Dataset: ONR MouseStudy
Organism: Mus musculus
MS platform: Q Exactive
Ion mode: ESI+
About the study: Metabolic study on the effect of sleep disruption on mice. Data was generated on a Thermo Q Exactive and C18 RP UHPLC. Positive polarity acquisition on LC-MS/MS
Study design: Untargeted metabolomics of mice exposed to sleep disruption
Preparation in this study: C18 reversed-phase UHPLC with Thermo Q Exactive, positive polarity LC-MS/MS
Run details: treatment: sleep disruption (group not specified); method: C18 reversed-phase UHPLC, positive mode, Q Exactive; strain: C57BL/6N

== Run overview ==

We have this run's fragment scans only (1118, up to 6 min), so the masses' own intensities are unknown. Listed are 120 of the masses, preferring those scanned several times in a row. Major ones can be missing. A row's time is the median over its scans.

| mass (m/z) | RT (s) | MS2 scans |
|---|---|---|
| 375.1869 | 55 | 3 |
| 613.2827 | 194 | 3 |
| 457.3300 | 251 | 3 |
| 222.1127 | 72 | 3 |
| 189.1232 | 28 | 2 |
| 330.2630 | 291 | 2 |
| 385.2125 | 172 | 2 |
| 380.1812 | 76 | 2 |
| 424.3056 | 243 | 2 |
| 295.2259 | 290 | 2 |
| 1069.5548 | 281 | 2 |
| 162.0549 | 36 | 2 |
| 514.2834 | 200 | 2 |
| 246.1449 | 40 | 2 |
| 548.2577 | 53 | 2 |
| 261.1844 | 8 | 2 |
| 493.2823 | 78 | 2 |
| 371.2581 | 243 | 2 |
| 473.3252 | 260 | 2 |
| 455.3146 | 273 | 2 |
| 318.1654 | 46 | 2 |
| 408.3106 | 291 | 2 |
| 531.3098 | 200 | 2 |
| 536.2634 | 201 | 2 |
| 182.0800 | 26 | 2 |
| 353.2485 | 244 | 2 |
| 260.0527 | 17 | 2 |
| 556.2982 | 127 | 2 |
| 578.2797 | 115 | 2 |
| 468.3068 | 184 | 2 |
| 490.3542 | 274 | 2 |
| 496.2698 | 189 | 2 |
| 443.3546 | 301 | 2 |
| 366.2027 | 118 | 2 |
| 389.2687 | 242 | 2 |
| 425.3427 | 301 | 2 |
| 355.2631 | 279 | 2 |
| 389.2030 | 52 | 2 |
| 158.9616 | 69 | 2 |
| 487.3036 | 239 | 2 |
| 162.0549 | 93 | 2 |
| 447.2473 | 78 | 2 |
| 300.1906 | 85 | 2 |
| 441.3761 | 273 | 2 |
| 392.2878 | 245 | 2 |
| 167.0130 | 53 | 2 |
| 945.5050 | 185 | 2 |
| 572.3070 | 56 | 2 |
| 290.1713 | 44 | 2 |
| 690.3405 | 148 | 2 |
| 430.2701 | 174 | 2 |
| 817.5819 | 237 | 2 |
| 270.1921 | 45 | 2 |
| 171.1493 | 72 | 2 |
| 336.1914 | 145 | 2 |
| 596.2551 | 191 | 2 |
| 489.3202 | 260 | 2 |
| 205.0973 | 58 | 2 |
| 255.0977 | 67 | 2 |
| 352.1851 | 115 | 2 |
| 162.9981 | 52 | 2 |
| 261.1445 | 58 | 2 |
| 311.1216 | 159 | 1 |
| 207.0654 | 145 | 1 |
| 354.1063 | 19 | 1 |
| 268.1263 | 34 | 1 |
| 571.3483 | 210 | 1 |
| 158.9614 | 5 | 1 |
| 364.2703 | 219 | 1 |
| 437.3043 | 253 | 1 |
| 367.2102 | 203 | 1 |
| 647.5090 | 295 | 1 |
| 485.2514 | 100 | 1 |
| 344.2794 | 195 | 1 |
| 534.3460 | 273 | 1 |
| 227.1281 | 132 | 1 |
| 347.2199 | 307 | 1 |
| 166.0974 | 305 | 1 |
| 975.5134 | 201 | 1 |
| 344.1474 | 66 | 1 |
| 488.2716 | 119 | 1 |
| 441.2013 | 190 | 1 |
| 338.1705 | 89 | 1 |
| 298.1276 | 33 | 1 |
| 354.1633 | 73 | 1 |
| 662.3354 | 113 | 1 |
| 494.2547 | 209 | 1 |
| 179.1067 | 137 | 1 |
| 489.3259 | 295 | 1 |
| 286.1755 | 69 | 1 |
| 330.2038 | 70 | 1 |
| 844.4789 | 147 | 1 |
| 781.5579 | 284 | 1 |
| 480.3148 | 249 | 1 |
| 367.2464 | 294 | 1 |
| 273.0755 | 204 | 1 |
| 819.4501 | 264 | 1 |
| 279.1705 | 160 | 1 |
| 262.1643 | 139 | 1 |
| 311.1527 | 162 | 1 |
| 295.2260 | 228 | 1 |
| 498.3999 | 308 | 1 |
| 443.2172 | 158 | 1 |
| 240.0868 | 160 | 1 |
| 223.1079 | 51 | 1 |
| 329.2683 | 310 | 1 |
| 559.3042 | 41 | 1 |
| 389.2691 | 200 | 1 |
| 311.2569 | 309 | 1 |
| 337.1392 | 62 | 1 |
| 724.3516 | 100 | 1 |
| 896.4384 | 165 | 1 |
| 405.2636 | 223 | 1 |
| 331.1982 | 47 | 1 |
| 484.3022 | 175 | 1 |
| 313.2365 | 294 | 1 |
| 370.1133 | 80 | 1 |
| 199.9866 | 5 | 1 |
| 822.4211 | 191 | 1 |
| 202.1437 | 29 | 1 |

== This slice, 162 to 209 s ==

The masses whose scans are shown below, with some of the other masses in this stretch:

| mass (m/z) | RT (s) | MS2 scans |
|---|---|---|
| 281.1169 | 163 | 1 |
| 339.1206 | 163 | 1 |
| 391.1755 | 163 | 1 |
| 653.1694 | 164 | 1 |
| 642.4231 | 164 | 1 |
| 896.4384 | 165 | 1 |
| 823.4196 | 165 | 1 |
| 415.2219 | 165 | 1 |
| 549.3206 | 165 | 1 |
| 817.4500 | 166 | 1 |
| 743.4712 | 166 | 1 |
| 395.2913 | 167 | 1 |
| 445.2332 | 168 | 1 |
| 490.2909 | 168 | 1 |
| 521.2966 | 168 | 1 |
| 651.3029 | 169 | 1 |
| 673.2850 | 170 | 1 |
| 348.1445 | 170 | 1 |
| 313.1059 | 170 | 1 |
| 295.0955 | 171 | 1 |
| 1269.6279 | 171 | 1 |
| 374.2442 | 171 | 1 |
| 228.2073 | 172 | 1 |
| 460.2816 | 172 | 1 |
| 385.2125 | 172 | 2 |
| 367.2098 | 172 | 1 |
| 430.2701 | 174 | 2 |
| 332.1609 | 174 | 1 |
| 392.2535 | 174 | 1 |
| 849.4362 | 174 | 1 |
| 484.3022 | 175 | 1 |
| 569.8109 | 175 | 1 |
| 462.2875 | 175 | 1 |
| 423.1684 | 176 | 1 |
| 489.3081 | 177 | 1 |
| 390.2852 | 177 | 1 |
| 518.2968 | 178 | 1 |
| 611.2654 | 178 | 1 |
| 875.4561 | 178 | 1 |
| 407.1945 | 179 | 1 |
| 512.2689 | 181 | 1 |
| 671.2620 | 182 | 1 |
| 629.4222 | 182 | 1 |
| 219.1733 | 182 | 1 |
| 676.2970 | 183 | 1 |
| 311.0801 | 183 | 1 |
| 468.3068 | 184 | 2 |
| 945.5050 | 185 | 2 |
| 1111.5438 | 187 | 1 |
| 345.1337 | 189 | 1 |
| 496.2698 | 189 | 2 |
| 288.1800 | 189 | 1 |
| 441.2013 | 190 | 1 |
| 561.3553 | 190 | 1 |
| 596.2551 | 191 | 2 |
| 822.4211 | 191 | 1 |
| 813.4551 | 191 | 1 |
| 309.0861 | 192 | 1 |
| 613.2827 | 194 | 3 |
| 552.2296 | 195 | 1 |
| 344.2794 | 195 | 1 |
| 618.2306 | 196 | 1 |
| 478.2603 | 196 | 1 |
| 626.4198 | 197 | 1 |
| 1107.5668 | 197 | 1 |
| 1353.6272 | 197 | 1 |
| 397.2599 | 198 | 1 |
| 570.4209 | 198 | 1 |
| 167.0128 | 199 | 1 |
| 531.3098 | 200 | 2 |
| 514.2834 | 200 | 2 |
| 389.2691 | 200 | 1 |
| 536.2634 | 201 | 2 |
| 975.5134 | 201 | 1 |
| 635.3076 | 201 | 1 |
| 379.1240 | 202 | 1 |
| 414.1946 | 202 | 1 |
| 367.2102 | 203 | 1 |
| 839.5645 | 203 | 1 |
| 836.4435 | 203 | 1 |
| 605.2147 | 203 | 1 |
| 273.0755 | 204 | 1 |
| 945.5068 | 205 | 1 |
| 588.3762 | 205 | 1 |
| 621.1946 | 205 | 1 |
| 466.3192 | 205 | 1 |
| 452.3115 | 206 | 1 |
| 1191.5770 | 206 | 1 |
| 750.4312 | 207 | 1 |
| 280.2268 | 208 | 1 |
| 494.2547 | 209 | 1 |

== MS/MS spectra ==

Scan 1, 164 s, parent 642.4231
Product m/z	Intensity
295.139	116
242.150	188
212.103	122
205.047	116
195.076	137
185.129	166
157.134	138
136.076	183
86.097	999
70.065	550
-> Small ions: 157.134 C8H17N2O+, 136.076 C8H10NO+, 86.097 C5H12N+, 70.065 C4H8N+. Commonly read as 136.076 (tyrosine immonium), 86.097 (leucine or isoleucine immonium), 70.065 (proline immonium), though other structures fit.

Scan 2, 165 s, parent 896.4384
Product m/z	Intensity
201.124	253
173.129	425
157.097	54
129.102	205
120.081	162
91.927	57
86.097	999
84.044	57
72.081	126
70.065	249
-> Tentative composition C39H62N9O15+.
Peak formulas, by exact mass: 201.124 C9H17N2O3+ | 173.129 C8H17N2O2+ | 157.097 C7H13N2O2+ | 129.102 C6H13N2O+ | 120.081 C8H10N+ | 86.097 C5H12N+ | 84.044 C4H6NO+ | 72.081 C4H10N+ | 70.065 C4H8N+

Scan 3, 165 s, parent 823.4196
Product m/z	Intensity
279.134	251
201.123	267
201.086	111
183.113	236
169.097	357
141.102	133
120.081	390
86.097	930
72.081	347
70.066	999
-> C37H59N8O13+; most likely C37H58N8O13 as [M+H]+. No structure assigned. A better scan would help confirm this.
Peak formulas, by exact mass: 279.134 C14H19N2O4+ | 201.123 C9H17N2O3+ | 201.086 C8H13N2O4+ | 183.113 C9H15N2O2+ | 169.097 C8H13N2O2+ | 141.102 C7H13N2O+ | 120.081 C8H10N+ | 86.097 C5H12N+ | 72.081 C4H10N+ | 70.066 C4H8N+

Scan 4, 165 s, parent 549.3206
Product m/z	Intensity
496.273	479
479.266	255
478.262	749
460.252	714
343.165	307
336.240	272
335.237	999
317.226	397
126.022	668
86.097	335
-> Tentative composition C26H49N2O8S+. This ion alone may not settle the call.
Peak formulas, by exact mass: 496.273 C26H42NO6S+ (loss of 2 H2O + NH3) | 478.262 C26H40NO5S+ | 460.252 C26H38NO4S+ | 317.226 C16H33N2O2S+ | 126.022 C2H8NO3S+ | 86.097 C5H12N+

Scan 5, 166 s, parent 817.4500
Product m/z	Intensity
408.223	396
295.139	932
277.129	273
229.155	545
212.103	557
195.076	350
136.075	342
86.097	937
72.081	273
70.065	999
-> Tentative composition C39H61N8O11+.
Peak formulas, by exact mass: 229.155 C11H21N2O3+ | 212.103 C9H14N3O3+ | 195.076 C9H11N2O3+ | 136.075 C8H10NO+ | 86.097 C5H12N+ | 72.081 C4H10N+ | 70.065 C4H8N+

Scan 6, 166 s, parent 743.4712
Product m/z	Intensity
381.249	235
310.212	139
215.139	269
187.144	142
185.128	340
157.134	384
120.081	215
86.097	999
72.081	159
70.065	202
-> Small ions: 157.134 C8H17N2O+, 120.081 C8H10N+, 86.097 C5H12N+, 72.081 C4H10N+, 70.065 C4H8N+. Commonly read as 120.081 (phenylalanine immonium), 86.097 (leucine or isoleucine immonium), 70.065 (proline immonium), though other structures fit.

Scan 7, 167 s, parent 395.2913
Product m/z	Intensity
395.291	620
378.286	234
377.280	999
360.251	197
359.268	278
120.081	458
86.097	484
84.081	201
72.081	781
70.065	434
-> C22H39N2O4+; most likely C22H38N2O4 as [M+H]+. No structure assigned.
Peak formulas, by exact mass: 395.291 precursor | 377.280 C22H37N2O3+ (loss of H2O) | 359.268 C22H35N2O2+ (loss of 2 H2O) | 120.081 C8H10N+ | 86.097 C5H12N+ | 84.081 C5H10N+ | 72.081 C4H10N+ | 70.065 C4H8N+

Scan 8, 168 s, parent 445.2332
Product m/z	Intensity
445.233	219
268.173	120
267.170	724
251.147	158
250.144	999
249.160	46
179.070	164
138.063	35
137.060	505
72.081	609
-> [M+H]+ of C24H32N2O6; best candidate, uncertain: JBIR-94, COc1cc(CCC(=O)NCCCCNC(=O)CCc2ccc(O)c(OC)c2)ccc1O.
Peak formulas, by exact mass: 445.233 precursor | 267.170 C14H23N2O3+ (loss of C10H10O3) | 250.144 C14H20NO3+ (loss of C10H13NO3) | 249.160 C14H21N2O2+ (loss of C10H12O4) | 179.070 C10H11O3+ | 137.060 C8H9O2+ | 72.081 C4H10N+
Candidates for C24H32N2O6 [M+H]+, with the chance of each: JBIR-94, COc1cc(CCC(=O)NCCCCNC(=O)CCc2ccc(O)c(OC)c2)ccc1O: 0.70 | not listed: 0.30

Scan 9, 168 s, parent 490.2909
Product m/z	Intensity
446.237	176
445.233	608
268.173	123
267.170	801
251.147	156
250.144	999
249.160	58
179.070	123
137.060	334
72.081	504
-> Tentative composition C26H40N3O6+.
Peak formulas, by exact mass: 445.233 C24H33N2O6+ (loss of C2H7N) | 267.170 C14H23N2O3+ | 250.144 C14H20NO3+ | 249.160 C14H21N2O2+ | 179.070 C10H11O3+ | 137.060 C8H9O2+ | 72.081 C4H10N+

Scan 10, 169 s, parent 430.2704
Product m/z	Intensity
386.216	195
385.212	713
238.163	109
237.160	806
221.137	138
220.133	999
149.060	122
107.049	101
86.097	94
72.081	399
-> Precursor loses C2H7N to 385.212. Small ions: 107.049 C7H7O+, 86.097 C5H12N+, 72.081 C4H10N+. Tentative formulas, best first: C24H36N3O4+ 0.19.

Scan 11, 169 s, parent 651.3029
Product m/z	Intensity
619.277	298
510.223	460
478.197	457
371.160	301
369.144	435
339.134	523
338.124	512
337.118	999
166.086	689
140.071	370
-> C34H43N4O9+; most likely C34H42N4O9 as [M+H]+. No structure assigned.
Peak formulas, by exact mass: 619.277 C33H39N4O8+ (loss of CH4O) | 510.223 C27H32N3O7+ (loss of C7H11NO2) | 478.197 C26H28N3O6+ (loss of C8H15NO3) | 371.160 C20H23N2O5+ | 369.144 C20H21N2O5+ | 339.134 C19H19N2O4+ | 338.124 C16H20NO7+ | 337.118 C19H17N2O4+ | 166.086 C9H12NO2+ | 140.071 C7H10NO2+

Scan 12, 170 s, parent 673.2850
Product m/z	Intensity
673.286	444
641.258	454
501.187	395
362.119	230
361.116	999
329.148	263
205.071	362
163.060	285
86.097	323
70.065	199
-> Appears at about the same time as scan 11, and together they fit one molecule, C34H42N4O9, as [M+H]+ there and [M+Na]+ here. So this ion is probably C34H42N4NaO9+.
Peak formulas, by exact mass: 673.286 precursor | 641.258 C33H38N4NaO8+ (loss of CH4O) | 329.148 C16H22N2NaO4+ | 205.071 C8H13O6+ | 163.060 C6H11O5+ | 86.097 C5H12N+ | 70.065 C4H8N+

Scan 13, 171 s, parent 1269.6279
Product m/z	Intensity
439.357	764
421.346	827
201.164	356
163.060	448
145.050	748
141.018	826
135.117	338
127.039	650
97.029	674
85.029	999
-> Small ions: 135.117 C10H15+, 127.039 C6H7O3+, 97.029 C5H5O2+, 85.029 C4H5O2+.

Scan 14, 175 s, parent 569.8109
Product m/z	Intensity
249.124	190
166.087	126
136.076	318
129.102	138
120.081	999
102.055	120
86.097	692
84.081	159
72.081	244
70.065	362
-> Small ions: 136.076 C8H10NO+, 120.081 C8H10N+, 102.055 C4H8NO2+, 86.097 C5H12N+, 84.081 C5H10N+, 72.081 C4H10N+, 70.065 C4H8N+. Commonly read as 136.076 (tyrosine immonium), 120.081 (phenylalanine immonium), 86.097 (leucine or isoleucine immonium), though other structures fit.

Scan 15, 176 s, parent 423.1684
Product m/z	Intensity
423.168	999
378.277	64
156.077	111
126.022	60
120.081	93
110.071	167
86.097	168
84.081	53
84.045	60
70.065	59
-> C22H28KN2O4+; most likely C22H28N2O4 as [M+K]+. No structure assigned. This ion alone may not settle the call.
Peak formulas, by exact mass: 423.168 precursor | 120.081 C8H10N+ | 86.097 C5H12N+ | 84.081 C5H10N+ | 84.045 C4H6NO+ | 70.065 C4H8N+

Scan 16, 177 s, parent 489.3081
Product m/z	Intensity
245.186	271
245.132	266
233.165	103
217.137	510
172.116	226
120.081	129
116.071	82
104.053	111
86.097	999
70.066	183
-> C26H41N4O5+; most likely C26H40N4O5 as [M+H]+. No structure assigned. A better scan would help confirm this.
Peak formulas, by exact mass: 245.186 C12H25N2O3+ | 245.132 C19H17+ | 233.165 C14H21N2O+ | 120.081 C8H10N+ | 116.071 C5H10NO2+ | 86.097 C5H12N+ | 70.066 C4H8N+

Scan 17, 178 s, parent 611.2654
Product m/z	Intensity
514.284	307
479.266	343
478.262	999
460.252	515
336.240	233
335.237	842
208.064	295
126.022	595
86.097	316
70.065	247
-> C26H47N2O10S2+; most likely C26H43NO10S2 as [M+NH4]+. No structure assigned.
Peak formulas, by exact mass: 514.284 C26H44NO7S+ (loss of H3NO3S) | 208.064 C7H14NO4S+ | 126.022 C2H8NO3S+ | 86.097 C5H12N+ | 70.065 C4H8N+

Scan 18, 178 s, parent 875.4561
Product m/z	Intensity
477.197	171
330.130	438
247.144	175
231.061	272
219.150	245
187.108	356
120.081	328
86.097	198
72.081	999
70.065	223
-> Small ions: 120.081 C8H10N+, 86.097 C5H12N+, 72.081 C4H10N+, 70.065 C4H8N+. Commonly read as 120.081 (phenylalanine immonium), 86.097 (leucine or isoleucine immonium), 70.065 (proline immonium), though other structures fit.

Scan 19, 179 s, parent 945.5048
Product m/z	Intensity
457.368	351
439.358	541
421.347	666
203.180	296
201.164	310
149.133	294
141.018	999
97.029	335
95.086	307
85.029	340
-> Small ions: 149.133 C11H17+, 97.029 C5H5O2+, 95.086 C7H11+, 85.029 C4H5O2+.

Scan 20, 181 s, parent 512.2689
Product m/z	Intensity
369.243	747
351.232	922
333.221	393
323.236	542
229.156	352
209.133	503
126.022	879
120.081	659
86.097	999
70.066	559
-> Tentative composition C26H42NO7S+.
Peak formulas, by exact mass: 369.243 C24H33O3+ | 351.232 C24H31O2+ | 333.221 C24H29O+ | 323.236 C23H31O+ | 209.133 C16H17+ | 126.022 C2H8NO3S+ | 120.081 C8H10N+ | 86.097 C5H12N+ | 70.066 C4H8N+

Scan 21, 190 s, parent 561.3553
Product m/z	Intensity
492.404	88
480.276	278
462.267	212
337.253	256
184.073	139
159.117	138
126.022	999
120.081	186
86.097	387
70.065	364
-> Tentative composition C28H53N2O7S+. Class: Steroids and steroid derivatives.
Peak formulas, by exact mass: 480.276 C26H42NO5S+ | 462.267 C26H40NO4S+ | 337.253 C16H37N2O3S+ | 159.117 C12H15+ | 126.022 C2H8NO3S+ | 120.081 C8H10N+ | 86.097 C5H12N+ | 70.065 C4H8N+
Candidates for C28H49NO7S [M+NH4]+, with the chance of each: CCC1C(O)C2C3CCC(C(C)CCC(=O)NCCS(=O)(=O)O)C3(C)CC(O)C2C2(C)CCC(O)CC12: 0.10 | COC1(OC)CCC2(C)C(CC(O)C3C2CCC2(C)C(C(C)CCC(=O)NCCS(=O)(=O)O)CCC32)C1 (in silico): 0.06 | not listed: 0.84

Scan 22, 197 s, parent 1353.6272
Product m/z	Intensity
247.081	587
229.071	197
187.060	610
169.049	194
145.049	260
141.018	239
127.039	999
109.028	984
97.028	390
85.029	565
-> Tentative composition C63H101O31+.
Peak formulas, by exact mass: 247.081 C10H15O7+ | 229.071 C10H13O6+ | 187.060 C8H11O5+ | 169.049 C8H9O4+ | 145.049 C6H9O4+ | 141.018 C6H5O4+ | 127.039 C6H7O3+ | 109.028 C6H5O2+ | 97.028 C5H5O2+ | 85.029 C4H5O2+

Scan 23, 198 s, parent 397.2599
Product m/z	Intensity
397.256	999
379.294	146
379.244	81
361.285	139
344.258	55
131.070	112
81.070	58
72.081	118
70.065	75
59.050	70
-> Precursor loses HCl to 361.285. Small ions: 81.070 C6H9+, 72.081 C4H10N+, 70.065 C4H8N+, 59.050 C3H7O+. Commonly read as 70.065 (proline immonium), though other structures fit.

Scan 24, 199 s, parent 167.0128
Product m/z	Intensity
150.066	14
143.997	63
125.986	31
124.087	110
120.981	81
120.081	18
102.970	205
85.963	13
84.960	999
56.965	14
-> Probably not a sample metabolite as such: calcium adduct ion, CaC5H7N2O2+.

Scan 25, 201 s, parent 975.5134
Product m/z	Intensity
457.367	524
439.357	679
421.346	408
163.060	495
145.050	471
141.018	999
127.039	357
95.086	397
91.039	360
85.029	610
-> Small ions: 95.086 C7H11+, 91.039 C3H7O3+, 85.029 C4H5O2+.

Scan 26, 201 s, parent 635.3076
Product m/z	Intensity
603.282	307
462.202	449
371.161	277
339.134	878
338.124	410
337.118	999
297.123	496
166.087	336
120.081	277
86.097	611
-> C34H43N4O8+; most likely C34H42N4O8 as [M+H]+. No structure assigned.
Peak formulas, by exact mass: 603.282 C33H39N4O7+ (loss of CH4O) | 462.202 C26H28N3O5+ (loss of C8H15NO3) | 371.161 C20H23N2O5+ | 339.134 C19H19N2O4+ | 337.118 C19H17N2O4+ | 297.123 C17H17N2O3+ | 166.087 C9H12NO2+ | 120.081 C8H10N+ | 86.097 C5H12N+
Candidates for C34H42N4O8 [M+H]+, with the chance of each: CCC1=C(C)C(Cc2[nH]c(C3c4[nH]c(CC5NC(=O)C(C)=C5CCO)c(C)c4C(=O)C3C(=O)OC)c(CCC(=O)O)c2C)NC1=O (in silico): 0.12 | not listed: 0.88

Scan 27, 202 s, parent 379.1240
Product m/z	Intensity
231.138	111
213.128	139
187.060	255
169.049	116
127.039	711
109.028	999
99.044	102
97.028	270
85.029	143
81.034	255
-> C15H23O11+; most likely C15H22O11 as [M+H]+. No structure assigned.
Peak formulas, by exact mass: 187.060 C8H11O5+ (loss of C7H12O6) | 169.049 C8H9O4+ | 127.039 C6H7O3+ | 109.028 C6H5O2+ | 99.044 C5H7O2+ | 97.028 C5H5O2+ | 85.029 C4H5O2+ | 81.034 C5H5O+

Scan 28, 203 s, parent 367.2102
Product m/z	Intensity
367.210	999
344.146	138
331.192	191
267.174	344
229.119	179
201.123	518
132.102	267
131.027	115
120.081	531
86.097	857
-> Small ions: 132.102 C6H14NO2+, 120.081 C8H10N+, 86.097 C5H12N+. Commonly read as 120.081 (phenylalanine immonium), 86.097 (leucine or isoleucine immonium), though other structures fit.

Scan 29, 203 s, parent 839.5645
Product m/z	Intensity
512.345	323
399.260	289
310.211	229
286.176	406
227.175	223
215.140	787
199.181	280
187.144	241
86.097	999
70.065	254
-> Tentative composition C41H75N8O10+.
Peak formulas, by exact mass: 286.176 C13H24N3O4+ | 227.175 C12H23N2O2+ | 215.140 C10H19N2O3+ | 199.181 C11H23N2O+ | 187.144 C9H19N2O2+ | 86.097 C5H12N+ | 70.065 C4H8N+

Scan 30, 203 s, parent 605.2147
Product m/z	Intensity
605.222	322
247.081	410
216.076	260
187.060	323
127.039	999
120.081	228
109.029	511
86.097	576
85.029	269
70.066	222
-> Small ions: 127.039 C6H7O3+, 120.081 C8H10N+, 109.029 C6H5O2+, 86.097 C5H12N+, 85.029 C4H5O2+, 70.066 C4H8N+. Commonly read as 120.081 (phenylalanine immonium), 86.097 (leucine or isoleucine immonium), 70.066 (proline immonium), though other structures fit.

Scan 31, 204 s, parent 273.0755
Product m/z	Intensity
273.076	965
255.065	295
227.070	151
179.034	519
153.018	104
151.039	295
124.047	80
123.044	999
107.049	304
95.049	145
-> [M+H]+ of C15H12O5; best candidate, uncertain: BIDD:ER0071, O=C1c2c(O)cc(O)cc2OCC1c1ccc(O)cc1. Class: Isoflavonoids.
Peak formulas, by exact mass: 273.076 precursor | 255.065 C15H11O4+ (loss of H2O) | 227.070 C14H11O3+ (loss of CH2O2) | 179.034 C9H7O4+ (loss of C6H6O) | 153.018 C7H5O4+ (loss of C8H8O) | 151.039 C8H7O3+ (loss of C7H6O2) | 123.044 C7H7O2+ (loss of C8H6O3) | 107.049 C7H7O+ (loss of C8H6O4) | 95.049 C6H7O+ (loss of C9H6O4)
Candidates for C15H12O5 [M+H]+, with the chance of each: BIDD:ER0071, O=C1c2c(O)cc(O)cc2OCC1c1ccc(O)cc1: 0.53 | 6-Hydroxydihydrodaidzein, O=C1c2cc(O)c(O)cc2OCC1c1ccc(O)cc1: 0.18 | 8-Hydroxydihydrodaidzein, O=C1c2ccc(O)c(O)c2OCC1c1ccc(O)cc1: 0.05 | 7,8-dihydroxy-3-(4-hydroxyphenyl)-3,4-dihydrochromen-2-one, O=C1Oc2c(ccc(O)c2O)CC1c1ccc(O)cc1: 0.04 | not listed: 0.20

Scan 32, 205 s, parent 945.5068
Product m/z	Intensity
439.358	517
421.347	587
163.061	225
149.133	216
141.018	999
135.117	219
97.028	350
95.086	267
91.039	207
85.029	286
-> C47H77O19+; most likely C47H76O19 as [M+H]+. No structure assigned.
Peak formulas, by exact mass: 439.358 C30H47O2+ | 421.347 C30H45O+ | 163.061 C6H11O5+ | 149.133 C11H17+ | 141.018 C6H5O4+ | 135.117 C10H15+ | 97.028 C5H5O2+ | 95.086 C7H11+ | 91.039 C3H7O3+ | 85.029 C4H5O2+
Candidates for C47H76O19 [M+H]+, with the chance of each: Kudzusaponin SA2, CC1(C)CC2C3=CCC4C5(C)CCC(OC6OC(C(=O)O)C(O)C(O)C6OC6OC(CO)C(O)C(O)C6O)C(C)(CO)C5CCC4(C)C3(C)CCC2(C)C(OC2OCC(O)C(O)C2O)C1O: 0.15 | not listed: 0.85

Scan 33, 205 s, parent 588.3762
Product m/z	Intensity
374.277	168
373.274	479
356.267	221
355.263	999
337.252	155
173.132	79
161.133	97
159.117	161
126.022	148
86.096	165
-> C30H54NO10+; most likely C30H50O10 as [M+NH4]+. No structure assigned. Some main peaks are unassigned, so the spectrum may be mixed.

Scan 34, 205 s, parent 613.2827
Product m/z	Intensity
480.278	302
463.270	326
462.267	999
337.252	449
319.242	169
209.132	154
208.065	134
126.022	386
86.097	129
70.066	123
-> [M+NH4]+ of C26H45NO10S2; a weak lead is 3-Sulfocholyltaurine, CC(CCC(=O)NCCS(=O)(=O)O)C1CCC2C3C(O)CC4CC(OS(=O)(=O)O)CCC4(C)C3CC(O)C12C or something close to it.
Peak formulas, by exact mass: 208.065 C7H14NO4S+ | 126.022 C2H8NO3S+ | 86.097 C5H12N+ | 70.066 C4H8N+
Candidates for C26H45NO10S2 [M+NH4]+, with the chance of each: 3-Sulfocholyltaurine, CC(CCC(=O)NCCS(=O)(=O)O)C1CCC2C3C(O)CC4CC(OS(=O)(=O)O)CCC4(C)C3CC(O)C12C: 0.28 | CC(CCC(=O)NCCS(=O)(=O)O)C1CCC2C3C(OS(=O)(=O)O)CC4CC(O)CCC4(C)C3CC(O)C12C: 0.14 | CC(CCC(=O)NCCS(=O)(=O)O)C1CCC2C3C(O)CC4CC(O)CCC4(C)C3CC(OS(=O)(=O)O)C12C (in silico): 0.03 | not listed: 0.55

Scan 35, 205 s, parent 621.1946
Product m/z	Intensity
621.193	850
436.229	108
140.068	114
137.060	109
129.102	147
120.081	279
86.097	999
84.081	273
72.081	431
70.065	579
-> Small ions: 120.081 C8H10N+, 86.097 C5H12N+, 84.081 C5H10N+, 72.081 C4H10N+, 70.065 C4H8N+. Commonly read as 120.081 (phenylalanine immonium), 86.097 (leucine or isoleucine immonium), 84.081 (lysine or pipecolate immonium), though other structures fit.

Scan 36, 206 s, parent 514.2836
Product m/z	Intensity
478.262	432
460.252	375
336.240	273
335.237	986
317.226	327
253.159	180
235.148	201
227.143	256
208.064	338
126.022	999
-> [M+H]+ of C26H43NO7S; best candidate, uncertain: 7-oxo-taurodeoxycholate, CC(CCC(=O)NCCS(=O)(=O)O)C1CCC2C3C(=O)CC4CC(O)CCC4(C)C3CC(O)C12C. Class: Steroids and steroid derivatives.
Peak formulas, by exact mass: 478.262 C26H40NO5S+ (loss of 2 H2O) | 460.252 C26H38NO4S+ (loss of 3 H2O) | 335.237 C24H31O+ | 317.226 C24H29+ | 253.159 C18H21O+ | 235.148 C18H19+ | 227.143 C16H19O+ | 208.064 C7H14NO4S+ | 126.022 C2H8NO3S+
Candidates for C26H43NO7S [M+H]+, with the chance of each: 7-oxo-taurodeoxycholate, CC(CCC(=O)NCCS(=O)(=O)O)C1CCC2C3C(=O)CC4CC(O)CCC4(C)C3CC(O)C12C: 0.53 | not listed: 0.47

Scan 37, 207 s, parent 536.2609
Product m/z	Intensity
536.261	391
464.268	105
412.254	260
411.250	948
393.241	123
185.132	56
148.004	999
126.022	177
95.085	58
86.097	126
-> Comes out with scan 36, and the two masses fit one molecule, C26H43NO7S, as [M+H]+ there and [M+Na]+ here. So this ion is probably C26H43NNaO7S+.
Peak formulas, by exact mass: 536.261 precursor | 464.268 C22H42NO7S+ (loss of C4HNa) | 411.250 C24H36NaO4+ (loss of C2H7NO3S) | 185.132 C14H17+ | 126.022 C2H8NO3S+ | 95.085 C7H11+ | 86.097 C5H12N+

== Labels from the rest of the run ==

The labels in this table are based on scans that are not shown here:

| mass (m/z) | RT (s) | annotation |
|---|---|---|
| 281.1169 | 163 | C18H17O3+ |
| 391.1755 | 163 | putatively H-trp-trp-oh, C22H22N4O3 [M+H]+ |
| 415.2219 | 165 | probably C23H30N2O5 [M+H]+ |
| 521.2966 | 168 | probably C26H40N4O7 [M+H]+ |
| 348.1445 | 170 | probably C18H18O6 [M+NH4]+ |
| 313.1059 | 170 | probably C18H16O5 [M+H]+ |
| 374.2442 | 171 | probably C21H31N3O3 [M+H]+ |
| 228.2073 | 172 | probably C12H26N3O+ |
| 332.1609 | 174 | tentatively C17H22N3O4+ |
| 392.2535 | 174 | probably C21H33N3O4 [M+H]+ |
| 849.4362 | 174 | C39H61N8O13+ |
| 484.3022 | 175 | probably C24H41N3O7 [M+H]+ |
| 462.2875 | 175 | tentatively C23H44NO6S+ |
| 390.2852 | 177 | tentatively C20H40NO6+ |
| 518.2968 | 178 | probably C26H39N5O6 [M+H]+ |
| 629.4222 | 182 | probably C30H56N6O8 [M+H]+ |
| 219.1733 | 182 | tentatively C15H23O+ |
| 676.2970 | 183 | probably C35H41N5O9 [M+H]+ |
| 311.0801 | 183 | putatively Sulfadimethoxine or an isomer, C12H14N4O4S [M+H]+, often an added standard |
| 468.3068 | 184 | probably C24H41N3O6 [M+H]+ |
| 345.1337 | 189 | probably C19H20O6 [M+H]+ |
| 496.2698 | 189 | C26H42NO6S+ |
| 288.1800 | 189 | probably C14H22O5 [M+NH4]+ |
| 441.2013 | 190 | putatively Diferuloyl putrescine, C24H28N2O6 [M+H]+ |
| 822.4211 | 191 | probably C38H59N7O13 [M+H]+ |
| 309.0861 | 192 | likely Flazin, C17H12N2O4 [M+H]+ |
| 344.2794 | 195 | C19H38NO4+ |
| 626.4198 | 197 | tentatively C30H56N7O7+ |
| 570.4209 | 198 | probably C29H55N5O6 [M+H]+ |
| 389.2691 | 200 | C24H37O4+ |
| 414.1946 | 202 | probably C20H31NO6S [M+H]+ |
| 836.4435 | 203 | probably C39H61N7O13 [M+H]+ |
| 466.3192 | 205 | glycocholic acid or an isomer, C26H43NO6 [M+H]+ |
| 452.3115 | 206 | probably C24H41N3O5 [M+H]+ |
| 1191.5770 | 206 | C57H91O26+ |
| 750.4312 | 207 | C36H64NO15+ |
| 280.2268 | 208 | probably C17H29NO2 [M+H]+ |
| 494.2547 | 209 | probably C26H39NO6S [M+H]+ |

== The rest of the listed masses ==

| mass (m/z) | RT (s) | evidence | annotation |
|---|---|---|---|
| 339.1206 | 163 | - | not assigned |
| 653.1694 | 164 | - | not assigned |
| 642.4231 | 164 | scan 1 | not assigned |
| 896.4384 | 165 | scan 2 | tentatively C39H62N9O15+ |
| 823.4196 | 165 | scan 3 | probably C37H58N8O13 [M+H]+ |
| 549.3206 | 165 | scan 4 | tentatively C26H49N2O8S+ |
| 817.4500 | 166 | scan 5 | tentatively C39H61N8O11+ |
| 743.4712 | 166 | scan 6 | not assigned |
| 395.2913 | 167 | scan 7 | probably C22H38N2O4 [M+H]+ |
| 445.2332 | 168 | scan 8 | tentatively JBIR-94, C24H32N2O6 [M+H]+ |
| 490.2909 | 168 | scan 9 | tentatively C26H40N3O6+ |
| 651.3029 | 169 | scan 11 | probably C34H42N4O9 [M+H]+ |
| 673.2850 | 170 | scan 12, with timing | probably [M+Na]+ of the molecule that gives 651.3029 (C34H42N4O9) |
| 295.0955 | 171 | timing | probably [M+H-H2O]+ of the molecule that gives 313.1059 (C18H16O5) |
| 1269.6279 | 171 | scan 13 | not assigned |
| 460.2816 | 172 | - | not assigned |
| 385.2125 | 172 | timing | probably [M+H]+ of the molecule that gives 423.1684 (C22H28N2O4) |
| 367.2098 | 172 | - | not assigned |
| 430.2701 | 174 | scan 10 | not assigned |
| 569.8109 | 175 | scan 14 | not assigned |
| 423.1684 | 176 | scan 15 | probably C22H28N2O4 [M+K]+ |
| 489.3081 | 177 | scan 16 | probably C26H40N4O5 [M+H]+ |
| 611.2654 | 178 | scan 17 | probably C26H43NO10S2 [M+NH4]+ |
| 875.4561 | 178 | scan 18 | not assigned |
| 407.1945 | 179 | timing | probably [M+Na]+ of the molecule that gives 423.1684 (C22H28N2O4) |
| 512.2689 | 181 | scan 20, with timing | tentatively C26H42NO7S+, though it may just be [M+2Na-H]+ of the molecule that gives 468.3068 (C24H41N3O6) |
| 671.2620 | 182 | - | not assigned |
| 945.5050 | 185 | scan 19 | not assigned |
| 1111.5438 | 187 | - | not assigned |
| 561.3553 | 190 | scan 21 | tentatively C28H53N2O7S+ |
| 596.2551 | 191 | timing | probably [M+H]+ of the molecule that gives 613.2827 (tentatively 3-Sulfocholyltaurine or an isomer) |
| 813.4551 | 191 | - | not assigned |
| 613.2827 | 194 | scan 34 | tentatively 3-Sulfocholyltaurine or an isomer, C26H45NO10S2 [M+NH4]+ |
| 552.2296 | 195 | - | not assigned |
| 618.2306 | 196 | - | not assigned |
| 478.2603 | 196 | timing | probably [M+H-2H2O]+ of the molecule that gives 514.2834 (tentatively 7-oxo-taurodeoxycholate) |
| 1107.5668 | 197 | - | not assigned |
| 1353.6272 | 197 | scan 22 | tentatively C63H101O31+ |
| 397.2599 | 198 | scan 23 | not assigned |
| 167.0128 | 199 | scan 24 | probably a calcium adduct ion |
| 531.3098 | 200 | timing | probably [M+NH4]+ of the molecule that gives 514.2834 (tentatively 7-oxo-taurodeoxycholate) |
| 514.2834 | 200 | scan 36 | tentatively 7-oxo-taurodeoxycholate, C26H43NO7S [M+H]+ |
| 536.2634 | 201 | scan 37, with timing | probably [M+Na]+ of the molecule that gives 514.2834 (tentatively 7-oxo-taurodeoxycholate) |
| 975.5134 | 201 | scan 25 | not assigned |
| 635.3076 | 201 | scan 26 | probably C34H42N4O8 [M+H]+ |
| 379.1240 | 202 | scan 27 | probably C15H22O11 [M+H]+ |
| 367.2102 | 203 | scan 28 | not assigned |
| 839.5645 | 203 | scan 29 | tentatively C41H75N8O10+ |
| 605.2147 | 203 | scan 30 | not assigned |
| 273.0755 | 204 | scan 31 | tentatively BIDD:ER0071, C15H12O5 [M+H]+ |
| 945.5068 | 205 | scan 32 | probably C47H76O19 [M+H]+ |
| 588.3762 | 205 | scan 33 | probably C30H50O10 [M+NH4]+ (the spectrum may be mixed) |
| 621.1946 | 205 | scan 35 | not assigned |

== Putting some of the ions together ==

- At 169 s, 2 masses probably come from one molecule, C34H42N4O9: 651.3029 [M+H]+ and 673.2850 [M+Na]+.
- At 170 s, 2 masses probably come from one molecule, C18H16O5: 313.1059 [M+H]+ and 295.0955 [M+H-H2O]+.
- At 176 s, 3 masses probably come from one molecule, C22H28N2O4: 423.1684 [M+K]+, 385.2125 [M+H]+ and 407.1945 [M+Na]+.
- At 194 s, 2 masses probably come from one molecule, tentatively 3-Sulfocholyltaurine or an isomer (C26H45NO10S2): 613.2827 [M+NH4]+ and 596.2551 [M+H]+.
- At 200 s, 4 masses probably come from one molecule, tentatively 7-oxo-taurodeoxycholate (C26H43NO7S): 514.2834 [M+H]+, 536.2634 [M+Na]+, 531.3098 [M+NH4]+ and 478.2603 [M+H-2H2O]+.